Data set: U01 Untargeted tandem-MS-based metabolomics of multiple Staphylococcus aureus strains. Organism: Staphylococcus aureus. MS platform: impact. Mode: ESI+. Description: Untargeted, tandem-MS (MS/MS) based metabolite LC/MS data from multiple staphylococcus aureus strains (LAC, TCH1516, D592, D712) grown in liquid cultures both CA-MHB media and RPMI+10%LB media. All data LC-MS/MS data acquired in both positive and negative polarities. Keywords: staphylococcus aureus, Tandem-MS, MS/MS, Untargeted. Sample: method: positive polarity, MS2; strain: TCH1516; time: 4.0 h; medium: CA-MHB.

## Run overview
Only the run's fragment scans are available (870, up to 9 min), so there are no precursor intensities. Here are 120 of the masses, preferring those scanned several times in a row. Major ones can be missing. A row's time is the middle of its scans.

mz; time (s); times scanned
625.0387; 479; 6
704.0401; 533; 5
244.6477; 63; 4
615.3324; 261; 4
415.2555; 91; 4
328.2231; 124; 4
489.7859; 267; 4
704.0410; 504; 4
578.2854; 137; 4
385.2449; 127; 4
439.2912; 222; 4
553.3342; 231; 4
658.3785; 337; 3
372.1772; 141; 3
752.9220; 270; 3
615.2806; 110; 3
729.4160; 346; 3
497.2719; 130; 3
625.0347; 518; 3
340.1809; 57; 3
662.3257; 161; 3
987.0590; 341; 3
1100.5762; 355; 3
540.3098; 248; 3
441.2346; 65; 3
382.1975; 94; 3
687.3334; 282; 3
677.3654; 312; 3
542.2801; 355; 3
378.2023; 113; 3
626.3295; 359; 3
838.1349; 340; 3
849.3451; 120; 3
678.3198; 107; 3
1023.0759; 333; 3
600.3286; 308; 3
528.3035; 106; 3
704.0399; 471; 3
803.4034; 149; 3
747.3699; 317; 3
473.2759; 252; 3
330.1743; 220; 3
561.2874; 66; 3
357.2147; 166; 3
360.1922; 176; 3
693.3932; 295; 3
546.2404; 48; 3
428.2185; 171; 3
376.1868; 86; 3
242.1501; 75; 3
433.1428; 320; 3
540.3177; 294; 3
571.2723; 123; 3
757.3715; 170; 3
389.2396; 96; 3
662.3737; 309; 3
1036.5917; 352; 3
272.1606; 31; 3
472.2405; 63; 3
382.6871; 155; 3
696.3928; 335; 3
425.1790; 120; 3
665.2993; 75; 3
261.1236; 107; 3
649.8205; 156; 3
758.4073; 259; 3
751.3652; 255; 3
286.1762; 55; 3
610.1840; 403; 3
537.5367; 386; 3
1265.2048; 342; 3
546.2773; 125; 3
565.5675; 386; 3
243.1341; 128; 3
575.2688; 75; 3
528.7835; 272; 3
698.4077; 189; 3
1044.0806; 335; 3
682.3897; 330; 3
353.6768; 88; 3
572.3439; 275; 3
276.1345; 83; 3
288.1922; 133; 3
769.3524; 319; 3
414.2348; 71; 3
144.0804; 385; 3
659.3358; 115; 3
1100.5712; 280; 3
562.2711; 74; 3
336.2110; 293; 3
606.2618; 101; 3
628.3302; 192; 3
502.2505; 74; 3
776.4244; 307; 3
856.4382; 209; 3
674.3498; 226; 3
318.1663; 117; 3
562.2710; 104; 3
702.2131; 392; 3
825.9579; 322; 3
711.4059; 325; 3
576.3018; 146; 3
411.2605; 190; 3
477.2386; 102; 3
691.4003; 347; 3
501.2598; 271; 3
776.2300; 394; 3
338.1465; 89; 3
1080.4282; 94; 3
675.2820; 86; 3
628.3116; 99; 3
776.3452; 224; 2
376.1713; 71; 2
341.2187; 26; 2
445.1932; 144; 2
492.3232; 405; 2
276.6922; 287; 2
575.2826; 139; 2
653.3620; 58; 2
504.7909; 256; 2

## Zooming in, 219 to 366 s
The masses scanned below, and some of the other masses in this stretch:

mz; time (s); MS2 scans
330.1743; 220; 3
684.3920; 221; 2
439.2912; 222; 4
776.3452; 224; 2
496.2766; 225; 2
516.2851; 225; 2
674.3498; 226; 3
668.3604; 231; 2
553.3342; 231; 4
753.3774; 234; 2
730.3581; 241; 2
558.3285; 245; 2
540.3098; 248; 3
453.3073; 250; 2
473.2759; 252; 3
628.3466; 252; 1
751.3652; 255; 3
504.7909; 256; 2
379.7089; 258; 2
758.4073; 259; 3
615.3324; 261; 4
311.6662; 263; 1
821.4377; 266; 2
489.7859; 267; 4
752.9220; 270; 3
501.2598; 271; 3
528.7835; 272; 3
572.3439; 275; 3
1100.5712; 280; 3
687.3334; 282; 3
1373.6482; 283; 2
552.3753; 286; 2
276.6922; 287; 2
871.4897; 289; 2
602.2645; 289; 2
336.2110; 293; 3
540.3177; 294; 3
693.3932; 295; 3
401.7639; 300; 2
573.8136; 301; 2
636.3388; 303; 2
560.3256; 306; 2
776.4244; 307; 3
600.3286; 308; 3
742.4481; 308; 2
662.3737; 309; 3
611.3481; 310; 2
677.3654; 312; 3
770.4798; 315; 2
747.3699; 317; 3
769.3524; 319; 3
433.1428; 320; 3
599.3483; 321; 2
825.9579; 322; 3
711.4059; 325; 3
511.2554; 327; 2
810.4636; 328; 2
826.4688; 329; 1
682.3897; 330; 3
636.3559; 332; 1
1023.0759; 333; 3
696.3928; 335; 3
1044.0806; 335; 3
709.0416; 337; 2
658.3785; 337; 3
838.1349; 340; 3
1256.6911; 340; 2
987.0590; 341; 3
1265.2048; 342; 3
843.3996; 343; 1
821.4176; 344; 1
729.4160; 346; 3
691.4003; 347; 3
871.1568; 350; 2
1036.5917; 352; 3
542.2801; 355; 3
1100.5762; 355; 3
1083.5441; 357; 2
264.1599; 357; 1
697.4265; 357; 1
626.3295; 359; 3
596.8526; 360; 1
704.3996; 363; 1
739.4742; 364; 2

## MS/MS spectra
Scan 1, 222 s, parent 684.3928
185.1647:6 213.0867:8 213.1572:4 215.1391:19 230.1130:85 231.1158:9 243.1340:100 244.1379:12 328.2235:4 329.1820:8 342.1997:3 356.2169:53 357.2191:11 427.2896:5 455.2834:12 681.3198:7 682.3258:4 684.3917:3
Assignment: Ion C31H54N7O10+, likely [M+H]+ of C31H53N7O10; structure open. Confidence 0.94. Likely class: Carboxylic acids and derivatives.
Peak assignments: 185.1647: C10H21N2O+; 215.1391: C10H19N2O3+; 684.3917: C31H54N7O10+ precursor

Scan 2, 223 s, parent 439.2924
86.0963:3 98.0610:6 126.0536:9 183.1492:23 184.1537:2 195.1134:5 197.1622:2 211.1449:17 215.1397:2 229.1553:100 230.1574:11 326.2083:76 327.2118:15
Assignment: Ion C22H39N4O5+, likely [M+H]+ of C22H38N4O5; structure open. Confidence 0.98.
Peak assignments: 98.0610: C5H8NO+; 183.1492: C10H19N2O+; 195.1134: C10H15N2O2+; 211.1449: C11H19N2O2+; 229.1553: C11H21N2O3+
Chance of each structure for C22H38N4O5 [M+H]+: 0.09 CC(C)CC(N)C(=O)N1CCCC1C(=O)N1CCCC1C(=O)NC(CC(C)C)C(=O)O; 0.07 CCC(C)C(N)C(=O)N1CCCC1C(=O)N1CCCC1C(=O)NC(CC(C)C)C(=O)O (in silico); 0.04 CCC(C)C(NC(=O)C1CCCN1C(=O)C1CCCN1C(=O)C(N)CC(C)C)C(=O)O (in silico); 0.04 CCC(C)C(N)C(=O)N1CCCC1C(=O)N1CCCC1C(=O)NC(C(=O)O)C(C)CC (in silico); 0.76 something else

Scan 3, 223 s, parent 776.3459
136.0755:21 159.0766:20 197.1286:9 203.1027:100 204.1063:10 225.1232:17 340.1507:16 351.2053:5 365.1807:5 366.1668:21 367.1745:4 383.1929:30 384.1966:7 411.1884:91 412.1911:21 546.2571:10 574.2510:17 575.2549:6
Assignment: Ion C35H50N7O13+, likely [M+H]+ of C35H49N7O13; structure open. Confidence 0.94. Likely class: Polypeptides.
Peak assignments: 136.0755: C8H10NO+; 159.0766: C6H11N2O3+; 197.1286: C10H17N2O2+; 225.1232: C11H17N2O3+
Chance of each structure for C35H49N7O13 [M+H]+: 0.10 CC(C)CC(NC(=O)C1CCC(=O)N1)C(=O)NC(CC(=O)O)C(=O)NC(C)C(=O)NC(Cc1ccc(O)cc1)C(=O)N1CCCC1C(=O)NC(CO)C(=O)O (in silico); 0.90 something else

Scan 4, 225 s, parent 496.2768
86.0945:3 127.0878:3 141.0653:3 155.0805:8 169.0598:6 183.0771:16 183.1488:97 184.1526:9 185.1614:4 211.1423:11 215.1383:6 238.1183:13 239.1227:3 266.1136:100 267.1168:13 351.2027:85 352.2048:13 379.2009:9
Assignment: Ion C23H38N5O7+, likely [M+H]+ of C23H37N5O7; structure open. Confidence 0.98.
Peak assignments: 155.0805: C7H11N2O2+; 169.0598: C7H9N2O3+; 183.0771: C8H11N2O3+; 183.1488: C10H19N2O+; 215.1383: C10H19N2O3+; 238.1183: C11H16N3O3+; 266.1136: C12H16N3O4+; 351.2027: C17H27N4O4+ loss of C6H11NO3
Chance of each structure for C23H37N5O7 [M+H]+: 0.15 CCC(C)C(NC(=O)C1CCCN1C(=O)CNC(=O)C1CCC(=O)N1)C(=O)NC(C(=O)O)C(C)C (in silico); 0.04 CC(C)CC(NC(=O)C1CCCN1C(=O)CNC(=O)C1CCC(=O)N1)C(=O)NC(C(=O)O)C(C)C (in silico); 0.81 something else

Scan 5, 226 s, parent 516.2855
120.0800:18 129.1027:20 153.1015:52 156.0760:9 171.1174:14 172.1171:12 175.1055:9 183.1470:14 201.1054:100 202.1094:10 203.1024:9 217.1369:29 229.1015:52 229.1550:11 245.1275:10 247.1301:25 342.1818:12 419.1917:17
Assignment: Ion C23H42N5O6S+, likely [M+H]+ of C23H41N5O6S; structure open. Confidence 0.94.
Peak assignments: 120.0800: C8H10N+; 129.1027: C6H13N2O+; 153.1015: C8H13N2O+; 156.0760: C6H10N3O2+; 171.1174: C13H15+; 201.1054: C9H17N2OS+; 203.1024: C8H15N2O4+; 217.1369: C10H21N2OS+; 229.1550: C11H21N2O3+; 245.1275: C14H17N2O2+; 247.1301: C10H19N2O5+

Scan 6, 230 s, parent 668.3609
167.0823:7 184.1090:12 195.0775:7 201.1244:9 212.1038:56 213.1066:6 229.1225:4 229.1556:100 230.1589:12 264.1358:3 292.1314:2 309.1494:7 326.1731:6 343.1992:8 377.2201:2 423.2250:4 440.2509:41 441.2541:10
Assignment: Ion C30H50N7O10+, likely [M+H]+ of C30H49N7O10; structure open. Confidence 1.00. Likely class: Peptidomimetics.
Peak assignments: 167.0823: C8H11N2O2+; 195.0775: C9H11N2O3+; 201.1244: C9H17N2O3+; 212.1038: C9H14N3O3+; 229.1556: C11H21N2O3+

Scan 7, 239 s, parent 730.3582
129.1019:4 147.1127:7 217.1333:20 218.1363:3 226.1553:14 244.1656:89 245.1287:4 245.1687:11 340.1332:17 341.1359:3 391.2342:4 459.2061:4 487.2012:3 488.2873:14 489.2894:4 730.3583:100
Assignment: Ion C35H52N7O8S+, likely [M+H]+ of C35H51N7O8S; structure open. Confidence 0.96.
Peak assignments: 129.1019: C6H13N2O+; 147.1127: C6H15N2O2+; 217.1333: C13H17N2O+; 226.1553: C11H20N3O2+; 244.1656: C11H22N3O3+; 245.1287: C14H17N2O2+; 730.3583: C35H52N7O8S+ precursor
Chance of each structure for C35H51N7O8S [M+H]+: 0.23 CSCCC(NC(=O)C1CCC(=O)N1)C(=O)N1CCCC1C(=O)NC(Cc1ccccc1)C(=O)N1CCCC1C(=O)NC(CCCCN)C(=O)O (in silico); 0.77 something else

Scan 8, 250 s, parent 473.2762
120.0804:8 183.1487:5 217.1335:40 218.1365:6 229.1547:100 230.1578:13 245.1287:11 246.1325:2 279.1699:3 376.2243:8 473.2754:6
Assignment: Ion C25H37N4O5+, likely [M+H]+ of C25H36N4O5; structure open. Confidence 1.00. Likely class: Polypeptides.
Peak assignments: 120.0804: C8H10N+; 183.1487: C10H19N2O+; 217.1335: C13H17N2O+; 229.1547: C11H21N2O3+; 245.1287: C14H17N2O2+; 376.2243: C20H30N3O4+ loss of C5H7NO; 473.2754: C25H37N4O5+ precursor
Chance of each structure for C25H36N4O5 [M+H]+: 0.19 CCC(C)C(NC(=O)C1CCCN1C(=O)C(Cc1ccccc1)NC(=O)C1CCCN1)C(=O)O (in silico); 0.03 CC(C)CC(NC(=O)C1CCCN1C(=O)C(Cc1ccccc1)NC(=O)C1CCCN1)C(=O)O (in silico); 0.78 something else

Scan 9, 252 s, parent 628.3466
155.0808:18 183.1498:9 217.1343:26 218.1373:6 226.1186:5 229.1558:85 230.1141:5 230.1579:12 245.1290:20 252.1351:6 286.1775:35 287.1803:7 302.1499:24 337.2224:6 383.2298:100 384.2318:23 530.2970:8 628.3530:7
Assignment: Tentative composition C32H47N6O7+. What was isolated is the M+1 isotope of that ion. Confidence 0.61.

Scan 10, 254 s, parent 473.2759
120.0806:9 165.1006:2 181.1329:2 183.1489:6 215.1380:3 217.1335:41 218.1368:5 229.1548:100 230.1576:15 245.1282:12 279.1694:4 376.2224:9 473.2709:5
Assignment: Ion C25H37N4O5+, likely [M+H]+ of C25H36N4O5; structure open. Confidence 0.99. Likely class: Polypeptides.
Peak assignments: 120.0806: C8H10N+; 183.1489: C10H19N2O+; 217.1335: C13H17N2O+; 229.1548: C11H21N2O3+; 245.1282: C14H17N2O2+; 279.1694: C15H23N2O3+ loss of C10H14N2O2; 376.2224: C20H30N3O4+ loss of C5H7NO; 473.2709: C25H37N4O5+ precursor
Chance of each structure for C25H36N4O5 [M+H]+: 0.19 CCC(C)C(NC(=O)C1CCCN1C(=O)C(Cc1ccccc1)NC(=O)C1CCCN1)C(=O)O (in silico); 0.03 CC(C)CC(NC(=O)C1CCCN1C(=O)C(Cc1ccccc1)NC(=O)C1CCCN1)C(=O)O (in silico); 0.78 something else

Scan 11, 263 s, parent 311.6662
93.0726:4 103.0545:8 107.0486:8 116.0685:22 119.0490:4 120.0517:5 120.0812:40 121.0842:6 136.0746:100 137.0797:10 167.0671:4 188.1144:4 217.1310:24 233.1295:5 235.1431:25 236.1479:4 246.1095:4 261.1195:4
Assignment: Small ions: 103.0545 C8H7+.

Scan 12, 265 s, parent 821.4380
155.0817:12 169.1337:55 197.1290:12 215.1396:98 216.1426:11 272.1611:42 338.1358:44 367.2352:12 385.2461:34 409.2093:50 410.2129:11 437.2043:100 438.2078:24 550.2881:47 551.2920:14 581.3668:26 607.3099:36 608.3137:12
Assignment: Ion C38H61N8O12+, likely [M+H]+ of C38H60N8O12; structure open. Confidence 0.93. Likely class: Polypeptides.
Peak assignments: 155.0817: C7H11N2O2+; 169.1337: C9H17N2O+; 197.1290: C10H17N2O2+; 215.1396: C10H19N2O3+
Chance of each structure for C38H60N8O12 [M+H]+: 0.20 CC(C)CC(NC(=O)C(NC(=O)C1CCCN1C(=O)C(CCC(=O)O)NC(=O)C1CCC(=O)N1)C(C)C)C(=O)NCC(=O)N1CCCC1C(=O)NC(C(=O)O)C(C)C (in silico); 0.80 something else

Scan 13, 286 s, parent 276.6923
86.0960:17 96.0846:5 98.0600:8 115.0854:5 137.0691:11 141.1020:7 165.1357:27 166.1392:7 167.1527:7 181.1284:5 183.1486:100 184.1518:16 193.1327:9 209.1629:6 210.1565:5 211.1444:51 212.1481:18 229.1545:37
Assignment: No confident match or formula.

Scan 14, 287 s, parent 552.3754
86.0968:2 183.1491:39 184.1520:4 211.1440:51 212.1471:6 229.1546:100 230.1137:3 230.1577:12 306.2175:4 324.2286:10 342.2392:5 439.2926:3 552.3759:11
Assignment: Ion C28H50N5O6+, likely [M+H]+ of C28H49N5O6; structure open. Confidence 0.98. Likely class: Carboxylic acids and derivatives.
Peak assignments: 183.1491: C10H19N2O+; 211.1440: C11H19N2O2+; 229.1546: C11H21N2O3+; 324.2286: C17H30N3O3+; 342.2392: C17H32N3O4+; 552.3759: C28H50N5O6+ precursor
Chance of each structure for C28H49N5O6 [M+H]+: 0.33 CC(C)CC(N)C(=O)N1CCCC1C(=O)NC(CC(C)C)C(=O)N1CCCC1C(=O)NC(CC(C)C)C(=O)O; 0.10 CCC(C)C(N)C(=O)N1CCCC1C(=O)NC(C(=O)N1CCCC1C(=O)NC(C(=O)O)C(C)CC)C(C)CC (in silico); 0.57 something else

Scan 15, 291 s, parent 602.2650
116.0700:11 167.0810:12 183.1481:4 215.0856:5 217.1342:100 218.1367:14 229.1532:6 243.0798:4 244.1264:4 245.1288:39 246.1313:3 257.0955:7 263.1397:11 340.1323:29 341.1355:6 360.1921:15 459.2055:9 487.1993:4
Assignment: Ion C29H40N5O7S+, likely [M+H]+ of C29H39N5O7S; structure open. Confidence 0.97.
Peak assignments: 116.0700: C5H10NO2+; 167.0810: C8H11N2O2+; 217.1342: C13H17N2O+; 245.1288: C14H17N2O2+; 263.1397: C14H19N2O3+; 340.1323: C15H22N3O4S+
Chance of each structure for C29H39N5O7S [M+H]+: 0.22 CSCCC(NC(=O)C1CCC(=O)N1)C(=O)N1CCCC1C(=O)NC(Cc1ccccc1)C(=O)N1CCCC1C(=O)O (in silico); 0.78 something else

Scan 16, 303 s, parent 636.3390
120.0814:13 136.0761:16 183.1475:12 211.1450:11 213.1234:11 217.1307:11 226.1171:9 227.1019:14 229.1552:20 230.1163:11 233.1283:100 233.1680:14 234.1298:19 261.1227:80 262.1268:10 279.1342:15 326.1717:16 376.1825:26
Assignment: Ion C34H46N5O7+, likely [M+H]+ of C34H45N5O7; structure open. Confidence 0.91.
Peak assignments: 120.0814: C8H10N+; 136.0761: C8H10NO+; 211.1450: C11H19N2O2+; 213.1234: C10H17N2O3+; 226.1171: C10H16N3O3+; 227.1019: C10H15N2O4+; 229.1552: C11H21N2O3+; 230.1163: C14H16NO2+; 233.1283: C13H17N2O2+; 261.1227: C14H17N2O3+; 279.1342: C14H19N2O4+; 326.1717: C15H24N3O5+; 376.1825: C14H26N5O7+
Chance of each structure for C34H45N5O7 [M+H]+: 0.07 CCC(C)C(NC(=O)C(N)Cc1ccccc1)C(=O)N1CCCC1C(=O)NC(Cc1ccc(O)cc1)C(=O)N1CCCC1C(=O)O (in silico); 0.05 CC(C)CC(NC(=O)C(N)Cc1ccccc1)C(=O)N1CCCC1C(=O)NC(Cc1ccc(O)cc1)C(=O)N1CCCC1C(=O)O (in silico); 0.88 something else

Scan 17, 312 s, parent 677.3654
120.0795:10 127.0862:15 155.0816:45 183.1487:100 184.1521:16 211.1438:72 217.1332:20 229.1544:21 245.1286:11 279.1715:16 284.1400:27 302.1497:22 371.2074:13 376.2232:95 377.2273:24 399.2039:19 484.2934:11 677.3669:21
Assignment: Ion C36H49N6O7+, likely [M+H]+ of C36H48N6O7; structure open. Confidence 0.97. Likely class: Polypeptides.
Peak assignments: 120.0795: C8H10N+; 127.0862: C6H11N2O+; 155.0816: C7H11N2O2+; 183.1487: C10H19N2O+; 211.1438: C11H19N2O2+; 217.1332: C13H17N2O+; 229.1544: C11H21N2O3+; 245.1286: C14H17N2O2+; 279.1715: C15H23N2O3+; 284.1400: C16H18N3O2+; 302.1497: C16H20N3O3+; 376.2232: C20H30N3O4+; 677.3669: C36H49N6O7+ precursor

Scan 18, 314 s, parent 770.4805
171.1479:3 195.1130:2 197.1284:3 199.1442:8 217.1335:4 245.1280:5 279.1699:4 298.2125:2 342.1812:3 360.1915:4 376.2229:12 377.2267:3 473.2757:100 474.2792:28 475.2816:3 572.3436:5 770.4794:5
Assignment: Ion C40H64N7O8+, likely [M+H]+ of C40H63N7O8; structure open. Confidence 0.96. Likely class: Polypeptides.
Peak assignments: 199.1442: C10H19N2O2+; 245.1280: C14H17N2O2+; 770.4794: C40H64N7O8+ precursor
Chance of each structure for C40H63N7O8 [M+H]+: 0.15 CC(C)CC(NC(=O)C(Cc1ccccc1)NC(=O)C1CCCN1C(=O)C1CCCN1C(=O)C(NC(=O)C(NC(=O)C(N)C(C)C)C(C)C)C(C)C)C(=O)O (in silico); 0.85 something else

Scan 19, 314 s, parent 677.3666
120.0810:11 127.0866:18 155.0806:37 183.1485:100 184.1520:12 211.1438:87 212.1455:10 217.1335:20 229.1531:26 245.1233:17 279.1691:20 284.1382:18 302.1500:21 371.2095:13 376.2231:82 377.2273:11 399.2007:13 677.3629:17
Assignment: Ion C36H49N6O7+, likely [M+H]+ of C36H48N6O7; structure open. Confidence 0.97. Likely class: Polypeptides.
Peak assignments: 120.0810: C8H10N+; 127.0866: C6H11N2O+; 155.0806: C7H11N2O2+; 183.1485: C10H19N2O+; 211.1438: C11H19N2O2+; 217.1335: C13H17N2O+; 245.1233: C9H17N4O4+; 279.1691: C15H23N2O3+; 284.1382: C16H18N3O2+; 302.1500: C16H20N3O3+; 376.2231: C20H30N3O4+; 677.3629: C36H49N6O7+ precursor

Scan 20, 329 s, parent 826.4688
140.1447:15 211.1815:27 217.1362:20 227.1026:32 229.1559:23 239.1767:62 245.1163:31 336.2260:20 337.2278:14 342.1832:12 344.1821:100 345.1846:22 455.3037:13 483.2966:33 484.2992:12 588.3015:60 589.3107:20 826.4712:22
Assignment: Ion C42H64N7O10+, likely [M+H]+ of C42H63N7O10; structure open. Confidence 0.79. Likely class: Carboxylic acids and derivatives.
Peak assignments: 211.1815: C12H23N2O+; 229.1559: C11H21N2O3+; 239.1767: C13H23N2O2+; 337.2278: C22H29N2O+; 826.4712: C42H64N7O10+ precursor

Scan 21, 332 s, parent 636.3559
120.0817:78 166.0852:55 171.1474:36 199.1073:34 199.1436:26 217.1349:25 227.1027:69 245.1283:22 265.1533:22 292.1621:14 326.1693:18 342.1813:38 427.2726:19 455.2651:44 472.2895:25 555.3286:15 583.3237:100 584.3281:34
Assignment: Small ions: 120.0817 C8H10N+.

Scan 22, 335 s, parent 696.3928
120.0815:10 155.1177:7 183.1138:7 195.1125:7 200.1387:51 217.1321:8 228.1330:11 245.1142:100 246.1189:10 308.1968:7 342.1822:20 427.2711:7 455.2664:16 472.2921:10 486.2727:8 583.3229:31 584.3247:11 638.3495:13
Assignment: Tentative composition C36H58NO12+. The call may need more than this one scan.

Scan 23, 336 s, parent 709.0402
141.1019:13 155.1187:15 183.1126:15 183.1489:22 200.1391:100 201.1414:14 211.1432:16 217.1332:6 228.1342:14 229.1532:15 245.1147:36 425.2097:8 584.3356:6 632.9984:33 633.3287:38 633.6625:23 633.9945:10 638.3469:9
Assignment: Small ions: 155.1187 C8H15N2O+.

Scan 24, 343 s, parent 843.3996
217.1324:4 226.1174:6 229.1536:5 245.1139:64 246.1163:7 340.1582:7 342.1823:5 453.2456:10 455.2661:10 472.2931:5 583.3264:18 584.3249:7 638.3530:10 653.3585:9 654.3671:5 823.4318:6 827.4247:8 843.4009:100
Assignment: Tentative composition C41H56N8NaO10+. This ion alone may not settle the call. Confidence 0.67.

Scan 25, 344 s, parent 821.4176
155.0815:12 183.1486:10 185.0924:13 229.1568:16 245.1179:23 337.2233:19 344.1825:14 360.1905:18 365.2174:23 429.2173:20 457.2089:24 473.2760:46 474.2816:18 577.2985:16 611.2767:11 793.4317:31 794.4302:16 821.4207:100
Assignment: Ion C41H57N8O10+, likely [M+H]+ of C41H56N8O10; structure open. A better scan would help confirm this. Confidence 0.73.
Peak assignments: 155.0815: C7H11N2O2+; 183.1486: C10H19N2O+; 185.0924: C8H13N2O3+; 245.1179: C15H17O3+; 821.4207: C41H57N8O10+ precursor

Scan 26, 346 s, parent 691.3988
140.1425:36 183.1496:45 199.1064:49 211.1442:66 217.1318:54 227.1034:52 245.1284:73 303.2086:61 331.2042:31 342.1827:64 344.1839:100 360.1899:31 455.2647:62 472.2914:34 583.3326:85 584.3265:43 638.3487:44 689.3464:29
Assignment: Small ions: 140.1425 C9H18N+.

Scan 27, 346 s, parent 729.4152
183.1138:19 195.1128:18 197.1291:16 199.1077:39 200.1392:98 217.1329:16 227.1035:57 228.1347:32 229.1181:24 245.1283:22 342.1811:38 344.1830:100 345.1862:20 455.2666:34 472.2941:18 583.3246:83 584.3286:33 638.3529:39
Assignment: Mass differences fit C3H9NO2 to 638.3529.

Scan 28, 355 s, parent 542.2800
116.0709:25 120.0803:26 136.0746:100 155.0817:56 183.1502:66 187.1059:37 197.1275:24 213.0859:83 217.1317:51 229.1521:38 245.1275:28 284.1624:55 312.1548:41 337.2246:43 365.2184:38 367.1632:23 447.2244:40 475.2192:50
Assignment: Small ions: 116.0709 C5H10NO2+.

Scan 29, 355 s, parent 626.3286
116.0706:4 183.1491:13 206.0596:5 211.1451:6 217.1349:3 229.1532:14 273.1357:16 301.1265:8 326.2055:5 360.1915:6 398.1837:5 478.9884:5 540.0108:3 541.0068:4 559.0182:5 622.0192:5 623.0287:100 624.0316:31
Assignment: Ion C31H44N7O7+, likely [M+H]+ of C31H43N7O7; structure open. Much of the strong signal is not assigned to this ion.

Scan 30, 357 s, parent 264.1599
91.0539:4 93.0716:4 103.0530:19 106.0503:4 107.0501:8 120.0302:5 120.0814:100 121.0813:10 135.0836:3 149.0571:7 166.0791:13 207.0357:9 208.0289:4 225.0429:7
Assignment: Ion C15H22NO3+, likely [M+H]+ of C15H21NO3; structure open. Confidence 0.92. Likely class: Carboxylic acids and derivatives. A better scan would help confirm this.
Peak assignments: 91.0539: C7H7+ loss of C8H15NO3; 103.0530: C8H7+ loss of C7H15NO3; 107.0501: C7H7O+ loss of C8H15NO2; 120.0814: C8H10N+ loss of C7H12O3
Chance of each structure for C15H21NO3 [M+H]+: 0.12 Phe-C6:0, CCCCCC(=O)NC(Cc1ccccc1)C(=O)O; 0.88 something else

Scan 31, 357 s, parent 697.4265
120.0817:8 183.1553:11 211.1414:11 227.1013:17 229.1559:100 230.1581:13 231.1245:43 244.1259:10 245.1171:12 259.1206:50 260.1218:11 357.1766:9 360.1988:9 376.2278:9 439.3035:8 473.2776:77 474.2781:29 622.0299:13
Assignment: Ion C37H57N6O7+, likely [M+H]+ of C37H56N6O7; structure open. Confidence 0.88. Likely class: Polypeptides. A better scan would help confirm this.
Peak assignments: 120.0817: C8H10N+; 211.1414: C6H19N4O4+; 227.1013: C10H15N2O4+; 229.1559: C11H21N2O3+; 231.1245: C12H15N4O+; 244.1259: C5H18N5O6+; 245.1171: C15H17O3+; 357.1766: C15H25N4O6+; 360.1988: C17H30NO7+; 376.2278: C25H30NO2+

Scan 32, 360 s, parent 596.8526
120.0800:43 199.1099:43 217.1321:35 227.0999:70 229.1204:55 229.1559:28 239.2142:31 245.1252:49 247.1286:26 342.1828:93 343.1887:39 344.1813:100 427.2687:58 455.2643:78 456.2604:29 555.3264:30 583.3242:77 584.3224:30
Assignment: Not annotated.

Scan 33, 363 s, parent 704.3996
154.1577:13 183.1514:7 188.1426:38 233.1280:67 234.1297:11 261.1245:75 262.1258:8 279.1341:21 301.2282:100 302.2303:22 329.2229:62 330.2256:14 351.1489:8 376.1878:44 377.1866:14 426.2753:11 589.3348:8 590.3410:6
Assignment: Ion C39H54N5O7+, likely [M+H]+ of C39H53N5O7; structure open. Confidence 0.82. Likely class: Carboxylic acids and derivatives.
Peak assignments: 154.1577: C10H20N+; 188.1426: C13H18N+; 233.1280: C13H17N2O2+; 261.1245: C14H17N2O3+; 279.1341: C14H19N2O4+; 301.2282: C19H29N2O+; 329.2229: C20H29N2O2+; 351.1489: C24H19N2O+; 589.3348: C34H45N4O5+ loss of C5H9NO2; 590.3410: C38H44N3O3+

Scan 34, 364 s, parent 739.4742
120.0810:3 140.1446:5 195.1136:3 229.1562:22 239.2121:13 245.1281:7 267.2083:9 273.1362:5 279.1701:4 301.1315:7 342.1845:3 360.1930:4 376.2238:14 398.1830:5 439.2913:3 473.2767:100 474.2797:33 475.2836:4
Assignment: Ion C40H63N6O7+, likely [M+H]+ of C40H62N6O7; structure open. A better scan would help confirm this. Confidence 0.81.
Peak assignments: 140.1446: C9H18N+; 229.1562: C11H21N2O3+; 239.2121: C14H27N2O+; 245.1281: C14H17N2O2+

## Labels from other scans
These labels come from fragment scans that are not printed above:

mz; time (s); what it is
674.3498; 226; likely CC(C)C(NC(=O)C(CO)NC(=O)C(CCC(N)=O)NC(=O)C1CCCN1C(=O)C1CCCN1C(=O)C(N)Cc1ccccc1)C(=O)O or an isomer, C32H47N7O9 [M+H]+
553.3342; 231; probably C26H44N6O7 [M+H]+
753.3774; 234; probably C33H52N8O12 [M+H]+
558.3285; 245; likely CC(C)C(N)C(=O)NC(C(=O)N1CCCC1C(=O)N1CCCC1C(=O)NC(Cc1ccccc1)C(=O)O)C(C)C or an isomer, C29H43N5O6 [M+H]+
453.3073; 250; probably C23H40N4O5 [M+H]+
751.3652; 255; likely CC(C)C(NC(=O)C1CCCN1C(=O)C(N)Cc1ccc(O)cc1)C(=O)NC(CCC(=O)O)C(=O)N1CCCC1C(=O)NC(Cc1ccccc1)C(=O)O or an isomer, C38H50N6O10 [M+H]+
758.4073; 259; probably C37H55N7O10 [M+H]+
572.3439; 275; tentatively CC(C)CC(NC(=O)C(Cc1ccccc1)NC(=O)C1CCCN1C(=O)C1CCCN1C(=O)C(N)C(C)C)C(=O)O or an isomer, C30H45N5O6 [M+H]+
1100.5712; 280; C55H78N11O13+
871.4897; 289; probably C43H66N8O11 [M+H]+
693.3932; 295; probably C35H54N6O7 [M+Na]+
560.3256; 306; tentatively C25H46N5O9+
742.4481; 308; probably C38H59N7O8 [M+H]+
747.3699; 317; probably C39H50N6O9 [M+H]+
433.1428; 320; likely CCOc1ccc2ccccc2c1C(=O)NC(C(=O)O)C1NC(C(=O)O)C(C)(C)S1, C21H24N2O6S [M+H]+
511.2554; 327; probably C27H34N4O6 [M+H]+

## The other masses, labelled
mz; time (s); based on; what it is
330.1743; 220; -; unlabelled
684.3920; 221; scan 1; probably C31H53N7O10 [M+H]+
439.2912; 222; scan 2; probably C22H38N4O5 [M+H]+
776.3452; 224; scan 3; probably C35H49N7O13 [M+H]+
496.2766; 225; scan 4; probably C23H37N5O7 [M+H]+
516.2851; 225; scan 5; probably C23H41N5O6S [M+H]+
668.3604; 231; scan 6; probably C30H49N7O10 [M+H]+
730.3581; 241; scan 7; probably C35H51N7O8S [M+H]+
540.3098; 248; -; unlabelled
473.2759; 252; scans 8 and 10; probably C25H36N4O5 [M+H]+
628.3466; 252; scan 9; perhaps an isotope peak of C32H47N6O7+
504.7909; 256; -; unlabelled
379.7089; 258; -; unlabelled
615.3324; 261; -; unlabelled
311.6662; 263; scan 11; unlabelled
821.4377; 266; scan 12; probably C38H60N8O12 [M+H]+
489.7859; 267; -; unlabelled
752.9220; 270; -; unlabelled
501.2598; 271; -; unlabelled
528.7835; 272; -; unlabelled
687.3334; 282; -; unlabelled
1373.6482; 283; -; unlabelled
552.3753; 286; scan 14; probably C28H49N5O6 [M+H]+
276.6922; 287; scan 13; unlabelled
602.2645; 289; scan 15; probably C29H39N5O7S [M+H]+
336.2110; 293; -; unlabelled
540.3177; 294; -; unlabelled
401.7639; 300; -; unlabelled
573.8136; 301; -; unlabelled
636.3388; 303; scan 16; probably C34H45N5O7 [M+H]+
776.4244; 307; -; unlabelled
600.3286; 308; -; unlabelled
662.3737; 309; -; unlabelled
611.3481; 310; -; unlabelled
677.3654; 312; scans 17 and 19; probably C36H48N6O7 [M+H]+
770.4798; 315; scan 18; probably C40H63N7O8 [M+H]+
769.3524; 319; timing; probably [M+Na]+ of the molecule that gives 747.3699 (C39H50N6O9)
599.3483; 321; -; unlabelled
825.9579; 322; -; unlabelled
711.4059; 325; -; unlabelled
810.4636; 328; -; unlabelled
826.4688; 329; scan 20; probably C42H63N7O10 [M+H]+
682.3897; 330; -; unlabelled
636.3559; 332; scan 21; unlabelled
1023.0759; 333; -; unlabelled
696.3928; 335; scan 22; tentatively C36H58NO12+
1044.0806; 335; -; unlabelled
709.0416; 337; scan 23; unlabelled
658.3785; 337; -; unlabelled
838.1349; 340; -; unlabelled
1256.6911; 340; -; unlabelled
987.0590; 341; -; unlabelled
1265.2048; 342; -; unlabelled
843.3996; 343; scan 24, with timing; probably [M+Na]+ of the molecule that gives 821.4176 (C41H56N8O10)
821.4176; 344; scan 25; probably C41H56N8O10 [M+H]+
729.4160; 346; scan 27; unlabelled
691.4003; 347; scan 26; unlabelled
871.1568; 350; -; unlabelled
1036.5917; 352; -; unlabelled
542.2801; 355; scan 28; unlabelled
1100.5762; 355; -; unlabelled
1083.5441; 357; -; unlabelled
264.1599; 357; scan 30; probably C15H21NO3 [M+H]+
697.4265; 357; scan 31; probably C37H56N6O7 [M+H]+
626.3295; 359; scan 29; probably C31H43N7O7 [M+H]+ (the spectrum may be mixed)
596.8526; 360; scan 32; unlabelled
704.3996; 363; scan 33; probably C39H53N5O7 [M+H]+
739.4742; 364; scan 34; probably C40H62N6O7 [M+H]+

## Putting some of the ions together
- At 317 s, 2 masses probably come from one molecule, C39H50N6O9: 747.3699 [M+H]+ and 769.3524 [M+Na]+.
- At 344 s, 2 masses probably come from one molecule, C41H56N8O10: 821.4176 [M+H]+ and 843.3996 [M+Na]+.